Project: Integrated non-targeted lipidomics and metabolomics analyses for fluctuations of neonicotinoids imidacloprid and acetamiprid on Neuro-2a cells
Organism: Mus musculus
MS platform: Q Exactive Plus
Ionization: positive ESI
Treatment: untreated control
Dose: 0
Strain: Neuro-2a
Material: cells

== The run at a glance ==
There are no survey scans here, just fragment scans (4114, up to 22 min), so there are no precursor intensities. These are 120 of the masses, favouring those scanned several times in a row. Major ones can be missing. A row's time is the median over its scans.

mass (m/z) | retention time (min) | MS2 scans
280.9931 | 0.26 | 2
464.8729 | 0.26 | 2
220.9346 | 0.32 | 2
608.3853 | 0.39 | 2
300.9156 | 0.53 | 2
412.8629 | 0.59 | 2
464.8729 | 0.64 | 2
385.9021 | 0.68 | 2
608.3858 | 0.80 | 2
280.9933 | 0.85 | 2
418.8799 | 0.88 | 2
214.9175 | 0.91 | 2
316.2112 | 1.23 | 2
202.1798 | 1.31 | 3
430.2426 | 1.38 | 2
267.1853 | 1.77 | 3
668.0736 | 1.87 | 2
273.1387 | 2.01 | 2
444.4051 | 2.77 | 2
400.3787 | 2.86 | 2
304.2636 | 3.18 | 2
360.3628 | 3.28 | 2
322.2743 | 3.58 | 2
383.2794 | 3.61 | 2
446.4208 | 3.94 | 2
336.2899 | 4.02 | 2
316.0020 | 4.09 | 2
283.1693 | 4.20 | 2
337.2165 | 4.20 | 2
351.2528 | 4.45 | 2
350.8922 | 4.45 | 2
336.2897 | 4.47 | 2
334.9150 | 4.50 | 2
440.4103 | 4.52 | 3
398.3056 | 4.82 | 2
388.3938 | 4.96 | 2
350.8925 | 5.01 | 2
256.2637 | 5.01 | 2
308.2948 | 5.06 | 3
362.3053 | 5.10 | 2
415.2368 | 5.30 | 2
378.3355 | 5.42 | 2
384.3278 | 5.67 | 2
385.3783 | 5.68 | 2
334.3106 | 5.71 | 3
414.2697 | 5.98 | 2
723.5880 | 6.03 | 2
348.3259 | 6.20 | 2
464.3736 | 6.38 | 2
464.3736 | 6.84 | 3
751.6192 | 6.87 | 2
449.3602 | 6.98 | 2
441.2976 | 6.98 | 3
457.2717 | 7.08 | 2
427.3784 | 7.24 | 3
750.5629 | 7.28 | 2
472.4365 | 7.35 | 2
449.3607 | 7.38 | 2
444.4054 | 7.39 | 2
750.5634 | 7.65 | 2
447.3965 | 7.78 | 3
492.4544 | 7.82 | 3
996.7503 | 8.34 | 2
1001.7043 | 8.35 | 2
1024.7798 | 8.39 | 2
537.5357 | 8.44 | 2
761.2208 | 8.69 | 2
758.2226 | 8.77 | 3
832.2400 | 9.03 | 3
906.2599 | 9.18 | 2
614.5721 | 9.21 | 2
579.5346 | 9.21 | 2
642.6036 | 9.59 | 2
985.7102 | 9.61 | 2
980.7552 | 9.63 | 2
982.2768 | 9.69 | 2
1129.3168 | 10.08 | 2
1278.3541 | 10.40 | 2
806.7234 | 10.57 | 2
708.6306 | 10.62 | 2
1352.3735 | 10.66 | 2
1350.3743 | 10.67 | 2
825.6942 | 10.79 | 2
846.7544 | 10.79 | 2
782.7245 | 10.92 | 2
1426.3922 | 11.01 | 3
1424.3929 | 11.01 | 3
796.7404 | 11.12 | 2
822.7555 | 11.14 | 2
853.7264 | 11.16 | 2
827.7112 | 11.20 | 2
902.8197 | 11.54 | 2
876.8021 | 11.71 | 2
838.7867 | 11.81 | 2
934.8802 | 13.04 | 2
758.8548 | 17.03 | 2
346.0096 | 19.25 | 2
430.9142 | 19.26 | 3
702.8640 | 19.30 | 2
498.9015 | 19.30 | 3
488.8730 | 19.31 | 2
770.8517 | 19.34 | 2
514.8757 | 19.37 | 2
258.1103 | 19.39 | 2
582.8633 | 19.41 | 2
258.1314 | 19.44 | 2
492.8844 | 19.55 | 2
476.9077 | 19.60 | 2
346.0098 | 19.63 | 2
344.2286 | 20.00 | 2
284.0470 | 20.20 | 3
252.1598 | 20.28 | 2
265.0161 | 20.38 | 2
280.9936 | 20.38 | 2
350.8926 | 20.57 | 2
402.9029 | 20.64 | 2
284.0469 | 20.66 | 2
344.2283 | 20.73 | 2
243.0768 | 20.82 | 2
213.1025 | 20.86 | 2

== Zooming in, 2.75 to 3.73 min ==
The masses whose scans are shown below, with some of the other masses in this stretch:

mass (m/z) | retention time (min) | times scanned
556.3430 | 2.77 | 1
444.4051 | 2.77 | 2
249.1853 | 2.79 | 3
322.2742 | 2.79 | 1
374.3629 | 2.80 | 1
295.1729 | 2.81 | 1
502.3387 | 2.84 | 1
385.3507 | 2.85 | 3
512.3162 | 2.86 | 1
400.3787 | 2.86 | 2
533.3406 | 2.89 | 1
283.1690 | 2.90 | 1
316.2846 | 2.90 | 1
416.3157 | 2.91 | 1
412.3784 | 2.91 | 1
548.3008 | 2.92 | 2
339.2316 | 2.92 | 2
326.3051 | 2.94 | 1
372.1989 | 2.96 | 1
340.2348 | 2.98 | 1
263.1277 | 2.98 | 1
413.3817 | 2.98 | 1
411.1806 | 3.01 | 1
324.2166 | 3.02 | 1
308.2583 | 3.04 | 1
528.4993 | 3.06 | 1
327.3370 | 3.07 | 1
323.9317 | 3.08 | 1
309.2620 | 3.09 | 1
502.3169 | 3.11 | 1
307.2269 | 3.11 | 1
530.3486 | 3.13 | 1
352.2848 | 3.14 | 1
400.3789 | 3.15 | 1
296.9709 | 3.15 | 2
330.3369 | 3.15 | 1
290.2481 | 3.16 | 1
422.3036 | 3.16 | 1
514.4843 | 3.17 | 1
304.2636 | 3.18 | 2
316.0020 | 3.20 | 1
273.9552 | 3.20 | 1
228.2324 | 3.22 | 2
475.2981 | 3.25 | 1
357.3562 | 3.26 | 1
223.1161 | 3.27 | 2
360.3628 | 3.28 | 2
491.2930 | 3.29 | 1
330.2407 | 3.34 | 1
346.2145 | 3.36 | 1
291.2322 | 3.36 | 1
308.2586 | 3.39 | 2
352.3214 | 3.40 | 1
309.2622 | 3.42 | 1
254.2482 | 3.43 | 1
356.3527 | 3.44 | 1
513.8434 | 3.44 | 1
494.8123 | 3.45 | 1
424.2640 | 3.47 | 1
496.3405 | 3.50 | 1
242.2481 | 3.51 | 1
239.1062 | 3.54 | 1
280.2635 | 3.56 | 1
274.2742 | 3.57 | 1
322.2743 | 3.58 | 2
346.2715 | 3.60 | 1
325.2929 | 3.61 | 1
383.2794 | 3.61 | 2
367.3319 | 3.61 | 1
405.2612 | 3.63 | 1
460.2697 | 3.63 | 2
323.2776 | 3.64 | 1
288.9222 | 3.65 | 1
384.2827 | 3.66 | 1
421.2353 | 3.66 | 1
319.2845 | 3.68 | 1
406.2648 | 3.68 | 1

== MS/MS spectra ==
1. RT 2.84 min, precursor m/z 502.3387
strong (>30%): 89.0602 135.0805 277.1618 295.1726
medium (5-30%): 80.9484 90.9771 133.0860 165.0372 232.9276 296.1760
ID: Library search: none. Formula: undetermined. Fragments with one fitting formula: 89.0602 C4H9O2+.

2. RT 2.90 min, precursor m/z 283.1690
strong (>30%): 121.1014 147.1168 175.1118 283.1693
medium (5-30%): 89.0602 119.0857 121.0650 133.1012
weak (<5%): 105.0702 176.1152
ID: The ion is C19H23O2+. Confidence 1.00.
Assigned peaks:
- m/z 105.0702 C8H9+
- m/z 119.0857 C9H11+
- m/z 121.0650 C8H9O+
- m/z 121.1014 C9H13+
- m/z 133.1012 C10H13+
- m/z 147.1168 C11H15+
- m/z 175.1118 C12H15O+
- m/z 283.1693 precursor

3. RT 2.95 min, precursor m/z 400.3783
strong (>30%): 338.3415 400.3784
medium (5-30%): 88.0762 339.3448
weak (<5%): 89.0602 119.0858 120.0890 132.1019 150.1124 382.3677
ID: The ion is C24H50NO3+.

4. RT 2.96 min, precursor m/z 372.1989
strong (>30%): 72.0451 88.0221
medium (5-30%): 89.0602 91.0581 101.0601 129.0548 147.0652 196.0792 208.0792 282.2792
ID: C22H30NO2S+; most likely C22H29NO2S as [M+H]+. No structure assigned. Confidence 0.93.
Assigned peaks:
- m/z 72.0451 C3H6NO+
- m/z 88.0221 C3H6NS+
- m/z 91.0581 C4H11S+
- m/z 101.0601 C5H9O2+
- m/z 196.0792 C10H14NOS+
- m/z 208.0792 C11H14NOS+

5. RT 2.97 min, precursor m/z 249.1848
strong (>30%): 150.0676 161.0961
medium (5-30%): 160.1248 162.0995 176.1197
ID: The ion is C16H25O2+. Confidence 0.96.
Assigned peaks:
- m/z 150.0676 C9H10O2+•
- m/z 161.0961 C11H13O+ (C5H12O lost)

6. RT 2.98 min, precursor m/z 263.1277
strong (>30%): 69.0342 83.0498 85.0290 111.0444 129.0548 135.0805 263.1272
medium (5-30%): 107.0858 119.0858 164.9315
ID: The ion is C15H19O4+. Confidence 0.97.
Assigned peaks:
- m/z 69.0342 C4H5O+
- m/z 83.0498 C5H7O+
- m/z 85.0290 C4H5O2+
- m/z 107.0858 C8H11+
- m/z 111.0444 C6H7O2+
- m/z 119.0858 C9H11+
- m/z 129.0548 C6H9O3+
- m/z 135.0805 C9H11O+
- m/z 263.1272 precursor

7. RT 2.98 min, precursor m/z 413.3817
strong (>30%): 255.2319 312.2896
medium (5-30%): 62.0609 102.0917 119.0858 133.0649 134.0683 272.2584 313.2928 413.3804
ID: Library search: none. Formula: undetermined. Fragments with one fitting formula: 119.0858 C9H11+, 102.0917 C5H12NO+, 62.0609 C2H8NO+.

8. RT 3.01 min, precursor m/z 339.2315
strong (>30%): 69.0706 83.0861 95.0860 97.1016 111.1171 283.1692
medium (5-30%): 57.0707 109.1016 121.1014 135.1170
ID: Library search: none. Formula: undetermined. Neutral losses: C4H8 to 283.1692. Fragments with one fitting formula: 135.1170 C10H15+, 121.1014 C9H13+, 111.1171 C8H15+, 109.1016 C8H13+, 97.1016 C7H13+, 95.0860 C7H11+, 83.0861 C6H11+, 69.0706 C5H9+, 57.0707 C4H9+.

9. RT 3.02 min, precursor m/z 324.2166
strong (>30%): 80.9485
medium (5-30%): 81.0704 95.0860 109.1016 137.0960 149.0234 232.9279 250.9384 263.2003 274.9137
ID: Best ion formula, uncertain: C18H30NO4+. Some main peaks are unassigned, so the spectrum may be mixed.

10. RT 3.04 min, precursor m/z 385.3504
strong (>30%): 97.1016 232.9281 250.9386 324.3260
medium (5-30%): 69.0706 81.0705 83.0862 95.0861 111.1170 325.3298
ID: The ion is C23H46NO3+. What was isolated is the M+1 isotope of that ion. Confidence 0.96.

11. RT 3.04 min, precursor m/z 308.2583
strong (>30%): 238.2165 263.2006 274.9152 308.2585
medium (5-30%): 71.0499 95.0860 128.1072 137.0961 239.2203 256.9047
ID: The ion is C19H34NO2+. Confidence 0.94.
Assigned peaks:
- m/z 71.0499 C4H7O+
- m/z 95.0860 C7H11+
- m/z 128.1072 C7H14NO+
- m/z 137.0961 C9H13O+
- m/z 238.2165 C15H28NO+ (C4H6O lost)
- m/z 263.2006 C17H27O2+ (C2H7N lost)
- m/z 308.2585 precursor

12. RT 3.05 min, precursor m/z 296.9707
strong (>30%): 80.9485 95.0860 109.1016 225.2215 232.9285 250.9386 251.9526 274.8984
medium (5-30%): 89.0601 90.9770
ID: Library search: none. Formula: undetermined. Fragments with one fitting formula: 95.0860 C7H11+, 89.0601 C4H9O2+.

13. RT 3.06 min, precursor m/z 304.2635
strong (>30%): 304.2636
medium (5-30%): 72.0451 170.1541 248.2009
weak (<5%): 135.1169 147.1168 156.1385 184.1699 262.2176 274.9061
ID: The ion is C20H34NO+. Confidence 0.98.
Assigned peaks:
- m/z 72.0451 C3H6NO+
- m/z 135.1169 C10H15+
- m/z 147.1168 C11H15+
- m/z 156.1385 C9H18NO+
- m/z 170.1541 C10H20NO+
- m/z 184.1699 C11H22NO+
- m/z 248.2009 C16H26NO+ (C4H8 lost)
- m/z 262.2176 C17H28NO+ (C3H6 lost)
- m/z 304.2636 precursor

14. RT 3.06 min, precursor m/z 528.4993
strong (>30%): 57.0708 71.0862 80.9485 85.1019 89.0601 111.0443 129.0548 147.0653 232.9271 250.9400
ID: Best ion formula, uncertain: C32H66NO4+. Another ion of the same compound would help confirm this. Confidence 0.86.
Assigned peaks:
- m/z 57.0708 C4H9+
- m/z 71.0862 C5H11+
- m/z 85.1019 C6H13+
- m/z 111.0443 C6H7O2+
- m/z 129.0548 C6H9O3+
- m/z 147.0653 C6H11O4+

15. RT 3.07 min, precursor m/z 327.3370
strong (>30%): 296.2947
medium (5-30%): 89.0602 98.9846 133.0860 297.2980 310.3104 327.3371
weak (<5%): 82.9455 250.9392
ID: C20H43N2O+; most likely C20H42N2O as [M+H]+. No structure assigned. Confidence 0.99.
Candidates for C20H42N2O [M+H]+, with the chance of each:
- N-[3-(methylamino)propyl]hexadecanamide, CCCCCCCCCCCCCCCC(=O)NCCCNC (0.24)
- CCCCCCCCCCCCCCCC(=O)N(C)CCCN (in silico) (0.03)
- not listed (0.73)
Assigned peaks:
- m/z 296.2947 C19H38NO+ (CH5N lost)
- m/z 310.3104 C20H40NO+ (NH3 lost)
- m/z 327.3371 precursor

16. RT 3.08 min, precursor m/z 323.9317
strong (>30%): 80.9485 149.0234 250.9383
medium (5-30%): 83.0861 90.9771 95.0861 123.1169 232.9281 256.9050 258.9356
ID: Reads as inorganic or metal-containing ion. This scan alone may not settle the call. Confidence 0.78.

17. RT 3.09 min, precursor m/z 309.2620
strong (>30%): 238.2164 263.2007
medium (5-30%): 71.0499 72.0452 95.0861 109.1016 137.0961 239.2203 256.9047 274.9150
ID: Best ion formula, uncertain: C19H34NO2+. What was isolated is the M+1 isotope of that ion. Confidence 0.85.

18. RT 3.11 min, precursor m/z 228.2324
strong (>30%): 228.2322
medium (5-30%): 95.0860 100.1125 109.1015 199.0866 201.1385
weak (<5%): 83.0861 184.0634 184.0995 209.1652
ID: Best ion formula, uncertain: C14H30NO+. The call may need more than this one scan.

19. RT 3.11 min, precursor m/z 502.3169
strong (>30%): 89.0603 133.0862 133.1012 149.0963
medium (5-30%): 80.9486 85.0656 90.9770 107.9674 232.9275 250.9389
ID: Likely CCCc1ccc(C2OC(C(O)CO)C3OC(c4ccc(CCC)cc4)OC(CCC)C3O2)cc1 (C29H40O6, [M+NH4]+). Confidence 0.85.
Candidates for C29H40O6 [M+NH4]+, with the chance of each:
- CCCc1ccc(C2OC(C(O)CO)C3OC(c4ccc(CCC)cc4)OC(CCC)C3O2)cc1 (0.85)
- not listed (0.15)
Assigned peaks:
- m/z 85.0656 C5H9O+
- m/z 133.1012 C10H13+
- m/z 149.0963 C10H13O+

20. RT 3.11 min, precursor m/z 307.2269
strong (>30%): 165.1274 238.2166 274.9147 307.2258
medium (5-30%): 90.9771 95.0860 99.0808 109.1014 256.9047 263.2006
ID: The ion is C19H31O3+. Confidence 0.97.
Assigned peaks:
- m/z 95.0860 C7H11+
- m/z 99.0808 C6H11O+
- m/z 109.1014 C8H13+
- m/z 165.1274 C11H17O+
- m/z 263.2006 C17H27O2+ (C2H4O lost)
- m/z 307.2258 precursor

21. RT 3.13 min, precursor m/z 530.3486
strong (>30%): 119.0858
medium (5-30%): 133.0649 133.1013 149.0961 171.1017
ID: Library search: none. Ranked ion formulas (unconfirmed): C31H48NO6+, score 0.63. If C31H48NO6+: assigned ions: 171.1017 C9H15O3+, 149.0961 C10H13O+, 133.1013 C10H13+, 133.0649 C9H9O+, 119.0858 C9H11+.

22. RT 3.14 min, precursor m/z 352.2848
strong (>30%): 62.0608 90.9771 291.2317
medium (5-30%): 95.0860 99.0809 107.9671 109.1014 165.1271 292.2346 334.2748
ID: C21H38NO3+; most likely C21H37NO3 as [M+H]+. No structure assigned. Confidence 0.96.
Assigned peaks:
- m/z 62.0608 C2H8NO+
- m/z 95.0860 C7H11+
- m/z 99.0809 C6H11O+
- m/z 109.1014 C8H13+
- m/z 165.1271 C11H17O+
- m/z 291.2317 C19H31O2+ (C2H7NO lost)
- m/z 334.2748 C21H36NO2+ (H2O lost)

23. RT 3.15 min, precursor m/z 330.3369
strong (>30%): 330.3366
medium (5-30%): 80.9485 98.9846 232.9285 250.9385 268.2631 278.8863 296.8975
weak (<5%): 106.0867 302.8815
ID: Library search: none. Formula: undetermined. Fragments with one fitting formula: 106.0867 C4H12NO2+.

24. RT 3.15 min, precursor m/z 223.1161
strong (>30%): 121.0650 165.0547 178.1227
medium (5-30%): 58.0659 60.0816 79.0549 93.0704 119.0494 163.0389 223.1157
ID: Best ion formula, uncertain: C12H16NO3+. What was isolated is the M+1 isotope of that ion. Confidence 0.88.

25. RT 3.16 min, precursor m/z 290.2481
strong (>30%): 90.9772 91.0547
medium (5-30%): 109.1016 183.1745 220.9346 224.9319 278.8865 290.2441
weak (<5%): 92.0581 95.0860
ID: Best ion formula, uncertain: C19H32NO+. Confidence 0.57.
Assigned peaks:
- m/z 91.0547 C7H7+
- m/z 95.0860 C7H11+
- m/z 109.1016 C8H13+
- m/z 183.1745 C12H23O+

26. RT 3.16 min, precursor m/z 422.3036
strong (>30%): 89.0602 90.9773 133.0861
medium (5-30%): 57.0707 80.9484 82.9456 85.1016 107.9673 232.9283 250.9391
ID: Best ion formula, uncertain: C23H45KNO3+. Another ion of the same compound would help confirm this. Some main peaks are unassigned, so the spectrum may be mixed.

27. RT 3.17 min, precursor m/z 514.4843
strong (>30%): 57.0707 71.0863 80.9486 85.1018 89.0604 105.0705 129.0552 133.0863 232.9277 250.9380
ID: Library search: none. Formula: undetermined. Fragments with one fitting formula: 133.0863 C6H13O3+, 129.0552 C6H9O3+, 105.0705 C8H9+, 89.0604 C4H9O2+, 85.1018 C6H13+, 71.0863 C5H11+, 57.0707 C4H9+.

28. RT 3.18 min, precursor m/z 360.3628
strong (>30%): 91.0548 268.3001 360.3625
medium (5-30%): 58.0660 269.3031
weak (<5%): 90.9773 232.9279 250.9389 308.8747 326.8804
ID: [M]+ of C25H46N: Cetalkonium, CCCCCCCCCCCCCCCC[N+](C)(C)Cc1ccccc1, or an isomer much like it. Confidence 0.90. Likely class: Benzene and substituted derivatives. This scan alone may not settle the call.
Assigned peaks:
- m/z 58.0660 C3H8N+
- m/z 91.0548 C7H7+
- m/z 268.3001 C18H38N+ (C7H8 lost)
- m/z 360.3625 precursor

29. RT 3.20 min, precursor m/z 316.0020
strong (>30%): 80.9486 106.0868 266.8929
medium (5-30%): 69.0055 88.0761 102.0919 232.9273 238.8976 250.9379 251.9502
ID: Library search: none. Formula: undetermined. Fragments with one fitting formula: 106.0868 C4H12NO2+, 102.0919 C5H12NO+, 88.0761 C4H10NO+.

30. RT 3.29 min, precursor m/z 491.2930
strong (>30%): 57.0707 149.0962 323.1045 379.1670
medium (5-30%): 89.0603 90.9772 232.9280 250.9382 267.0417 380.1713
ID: C28H44O5P+; most likely C28H43O5P as [M+H]+. No structure assigned. Confidence 0.92.
Assigned peaks:
- m/z 57.0707 C4H9+
- m/z 149.0962 C10H13O+
- m/z 267.0417 C12H12O5P+
- m/z 323.1045 C16H20O5P+
- m/z 379.1670 C20H28O5P+

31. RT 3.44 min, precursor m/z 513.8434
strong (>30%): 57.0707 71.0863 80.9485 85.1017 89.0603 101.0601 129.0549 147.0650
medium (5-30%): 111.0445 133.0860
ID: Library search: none. Formula: undetermined. Fragments with one fitting formula: 129.0549 C6H9O3+, 111.0445 C6H7O2+, 101.0601 C5H9O2+, 89.0603 C4H9O2+, 85.1017 C6H13+, 71.0863 C5H11+, 57.0707 C4H9+.

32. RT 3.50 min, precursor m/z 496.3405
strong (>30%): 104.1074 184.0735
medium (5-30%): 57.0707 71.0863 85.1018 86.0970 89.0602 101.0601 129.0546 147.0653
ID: Lipid: LPC 16:0 (C24H50NO7P, [M+H]+). The spectrum gives chain length, not branching or attachment site.
Assigned peaks:
- m/z 57.0707 C4H9+
- m/z 71.0863 C5H11+
- m/z 85.1018 C6H13+
- m/z 86.0970 C5H12N+
- m/z 101.0601 C5H9O2+
- m/z 104.1074 C5H14NO+
- m/z 129.0546 C6H9O3+
- m/z 147.0653 C6H11O4+
- m/z 184.0735 C5H15NO4P+

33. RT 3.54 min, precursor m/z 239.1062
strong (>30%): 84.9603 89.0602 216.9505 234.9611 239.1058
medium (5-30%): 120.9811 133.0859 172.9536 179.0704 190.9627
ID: Best ion formula, uncertain: C8H19N2O4S+. The call may need more than this one scan. Some main peaks are unassigned, so the spectrum may be mixed.

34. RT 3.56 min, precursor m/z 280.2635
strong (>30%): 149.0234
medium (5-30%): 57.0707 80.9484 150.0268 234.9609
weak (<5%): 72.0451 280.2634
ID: Best ion formula, uncertain: C18H34NO+. The call may need more than this one scan. Some main peaks are unassigned, so the spectrum may be mixed.

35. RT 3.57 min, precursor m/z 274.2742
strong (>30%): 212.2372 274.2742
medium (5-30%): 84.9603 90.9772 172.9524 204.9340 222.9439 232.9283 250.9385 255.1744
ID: The ion is C16H36NO2+.

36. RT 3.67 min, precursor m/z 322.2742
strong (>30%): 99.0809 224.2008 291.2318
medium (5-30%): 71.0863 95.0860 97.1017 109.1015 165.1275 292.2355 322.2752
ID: The ion is C20H36NO2+. Confidence 0.98. Likely class: Fatty Acyls.
Assigned peaks:
- m/z 71.0863 C5H11+
- m/z 95.0860 C7H11+
- m/z 97.1017 C7H13+
- m/z 99.0809 C6H11O+
- m/z 109.1015 C8H13+
- m/z 165.1275 C11H17O+
- m/z 224.2008 C14H26NO+ (C6H10O lost)
- m/z 291.2318 C19H31O2+ (CH5N lost)
- m/z 322.2752 precursor

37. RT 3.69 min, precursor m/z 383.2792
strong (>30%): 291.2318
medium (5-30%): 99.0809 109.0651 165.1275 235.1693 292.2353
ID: C22H39O5+; most likely C22H38O5 as [M+H]+. No structure assigned. Confidence 0.98. Likely class: Fatty Acyls.
Candidates for C22H38O5 [M+H]+, with the chance of each:
- CCCCCc1cc(C)c(CCCCCCCCC(=O)OCC(O)CO)o1 (in silico) (0.08)
- CCCCc1oc(CCCCCCCCC(=O)OCC(O)CO)c(C)c1C (in silico) (0.04)
- not listed (0.88)
Assigned peaks:
- m/z 99.0809 C6H11O+
- m/z 109.0651 C7H9O+
- m/z 165.1275 C11H17O+
- m/z 235.1693 C15H23O2+
- m/z 291.2318 C19H31O2+ (C3H8O3 lost)

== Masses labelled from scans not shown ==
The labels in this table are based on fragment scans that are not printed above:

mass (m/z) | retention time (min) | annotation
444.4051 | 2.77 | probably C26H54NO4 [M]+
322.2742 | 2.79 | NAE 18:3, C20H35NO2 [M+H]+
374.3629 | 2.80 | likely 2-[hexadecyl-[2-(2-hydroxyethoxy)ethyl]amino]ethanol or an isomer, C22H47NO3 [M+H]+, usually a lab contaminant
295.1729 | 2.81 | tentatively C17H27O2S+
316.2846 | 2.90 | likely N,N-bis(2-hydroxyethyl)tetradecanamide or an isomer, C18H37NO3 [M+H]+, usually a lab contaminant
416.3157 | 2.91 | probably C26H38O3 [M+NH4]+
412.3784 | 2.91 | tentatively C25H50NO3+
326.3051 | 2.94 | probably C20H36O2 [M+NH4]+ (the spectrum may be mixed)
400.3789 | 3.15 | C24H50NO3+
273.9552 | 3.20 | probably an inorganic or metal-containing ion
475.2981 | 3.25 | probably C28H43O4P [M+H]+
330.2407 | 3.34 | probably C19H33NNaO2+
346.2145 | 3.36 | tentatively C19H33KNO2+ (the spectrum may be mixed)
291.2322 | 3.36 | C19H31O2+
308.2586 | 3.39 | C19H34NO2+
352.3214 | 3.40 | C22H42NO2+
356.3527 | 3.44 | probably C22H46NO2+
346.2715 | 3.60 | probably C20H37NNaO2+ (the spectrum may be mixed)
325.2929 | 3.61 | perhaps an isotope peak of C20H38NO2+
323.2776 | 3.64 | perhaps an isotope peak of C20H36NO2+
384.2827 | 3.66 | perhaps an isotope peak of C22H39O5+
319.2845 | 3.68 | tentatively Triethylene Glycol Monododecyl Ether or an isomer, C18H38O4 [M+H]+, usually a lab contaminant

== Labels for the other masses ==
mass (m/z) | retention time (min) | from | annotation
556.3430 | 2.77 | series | probably a PEG-type polymer or detergent, one of a series 44.026 Da apart in neutral mass
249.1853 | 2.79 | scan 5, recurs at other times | C16H25O2+ (perhaps background, or a peak's tail)
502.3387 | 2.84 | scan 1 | not assigned
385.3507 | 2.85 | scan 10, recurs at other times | perhaps an isotope peak of C23H46NO3+ (perhaps background, or a peak's tail)
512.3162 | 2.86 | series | probably a PEG-type polymer or detergent, one of a series 44.026 Da apart in neutral mass
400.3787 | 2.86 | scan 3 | probably C24H50NO3+
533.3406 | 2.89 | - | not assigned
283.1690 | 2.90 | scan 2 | C19H23O2+
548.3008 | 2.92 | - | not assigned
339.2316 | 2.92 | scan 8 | not assigned
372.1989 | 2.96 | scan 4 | probably C22H29NO2S [M+H]+
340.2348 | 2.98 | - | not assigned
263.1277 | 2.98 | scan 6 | C15H19O4+
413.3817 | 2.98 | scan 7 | not assigned
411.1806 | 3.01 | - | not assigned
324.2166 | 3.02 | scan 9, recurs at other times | tentatively C18H30NO4+ (the spectrum may be mixed) (perhaps background, or a peak's tail)
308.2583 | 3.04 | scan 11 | C19H34NO2+
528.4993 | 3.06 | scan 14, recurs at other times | tentatively C32H66NO4+ (perhaps background, or a peak's tail)
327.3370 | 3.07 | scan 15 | probably C20H42N2O [M+H]+
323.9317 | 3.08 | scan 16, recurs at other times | probably an inorganic or metal-containing ion (perhaps background, or a peak's tail)
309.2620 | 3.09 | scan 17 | perhaps an isotope peak of C19H34NO2+
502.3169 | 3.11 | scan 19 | likely CCCc1ccc(C2OC(C(O)CO)C3OC(c4ccc(CCC)cc4)OC(CCC)C3O2)cc1, C29H40O6 [M+NH4]+
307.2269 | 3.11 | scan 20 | C19H31O3+
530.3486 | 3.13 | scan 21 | not assigned
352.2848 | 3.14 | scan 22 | probably C21H37NO3 [M+H]+
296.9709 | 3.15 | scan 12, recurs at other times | not assigned (perhaps background, or a peak's tail)
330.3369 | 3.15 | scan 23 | not assigned
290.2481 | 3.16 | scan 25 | tentatively C19H32NO+
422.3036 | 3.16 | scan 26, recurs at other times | tentatively C23H45KNO3+ (the spectrum may be mixed) (perhaps background, or a peak's tail)
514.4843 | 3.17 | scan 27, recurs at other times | not assigned (perhaps background, or a peak's tail)
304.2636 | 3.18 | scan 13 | C20H34NO+
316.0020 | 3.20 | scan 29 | not assigned
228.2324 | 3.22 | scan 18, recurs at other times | tentatively C14H30NO+ (perhaps background, or a peak's tail)
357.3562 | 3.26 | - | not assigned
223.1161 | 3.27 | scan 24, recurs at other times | perhaps an isotope peak of C12H16NO3+ (perhaps background, or a peak's tail)
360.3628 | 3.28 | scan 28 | likely Cetalkonium or an isomer, C25H46N [M]+, usually a lab contaminant
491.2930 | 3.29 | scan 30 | probably C28H43O5P [M+H]+
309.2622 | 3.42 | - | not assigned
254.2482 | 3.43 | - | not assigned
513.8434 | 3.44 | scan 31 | not assigned
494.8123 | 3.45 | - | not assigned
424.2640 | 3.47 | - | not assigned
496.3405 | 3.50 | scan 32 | LPC 16:0, C24H50NO7P [M+H]+
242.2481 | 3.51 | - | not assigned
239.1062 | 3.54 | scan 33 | tentatively C8H19N2O4S+ (the spectrum may be mixed)
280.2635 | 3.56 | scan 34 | tentatively C18H34NO+ (the spectrum may be mixed)
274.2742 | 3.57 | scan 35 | probably C16H36NO2+
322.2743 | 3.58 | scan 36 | C20H36NO2+
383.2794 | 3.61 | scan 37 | probably C22H38O5 [M+H]+
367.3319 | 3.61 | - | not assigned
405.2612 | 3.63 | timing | probably [M+Na]+ of the molecule that gives 383.2794 (C22H38O5)
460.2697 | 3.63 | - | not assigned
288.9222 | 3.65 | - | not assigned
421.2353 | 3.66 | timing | probably [M+K]+ of the molecule that gives 383.2794 (C22H38O5)
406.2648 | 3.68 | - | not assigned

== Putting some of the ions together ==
- At 3.61 min, 3 masses probably come from one molecule, C22H38O5: 383.2794 [M+H]+, 405.2612 [M+Na]+ and 421.2353 [M+K]+.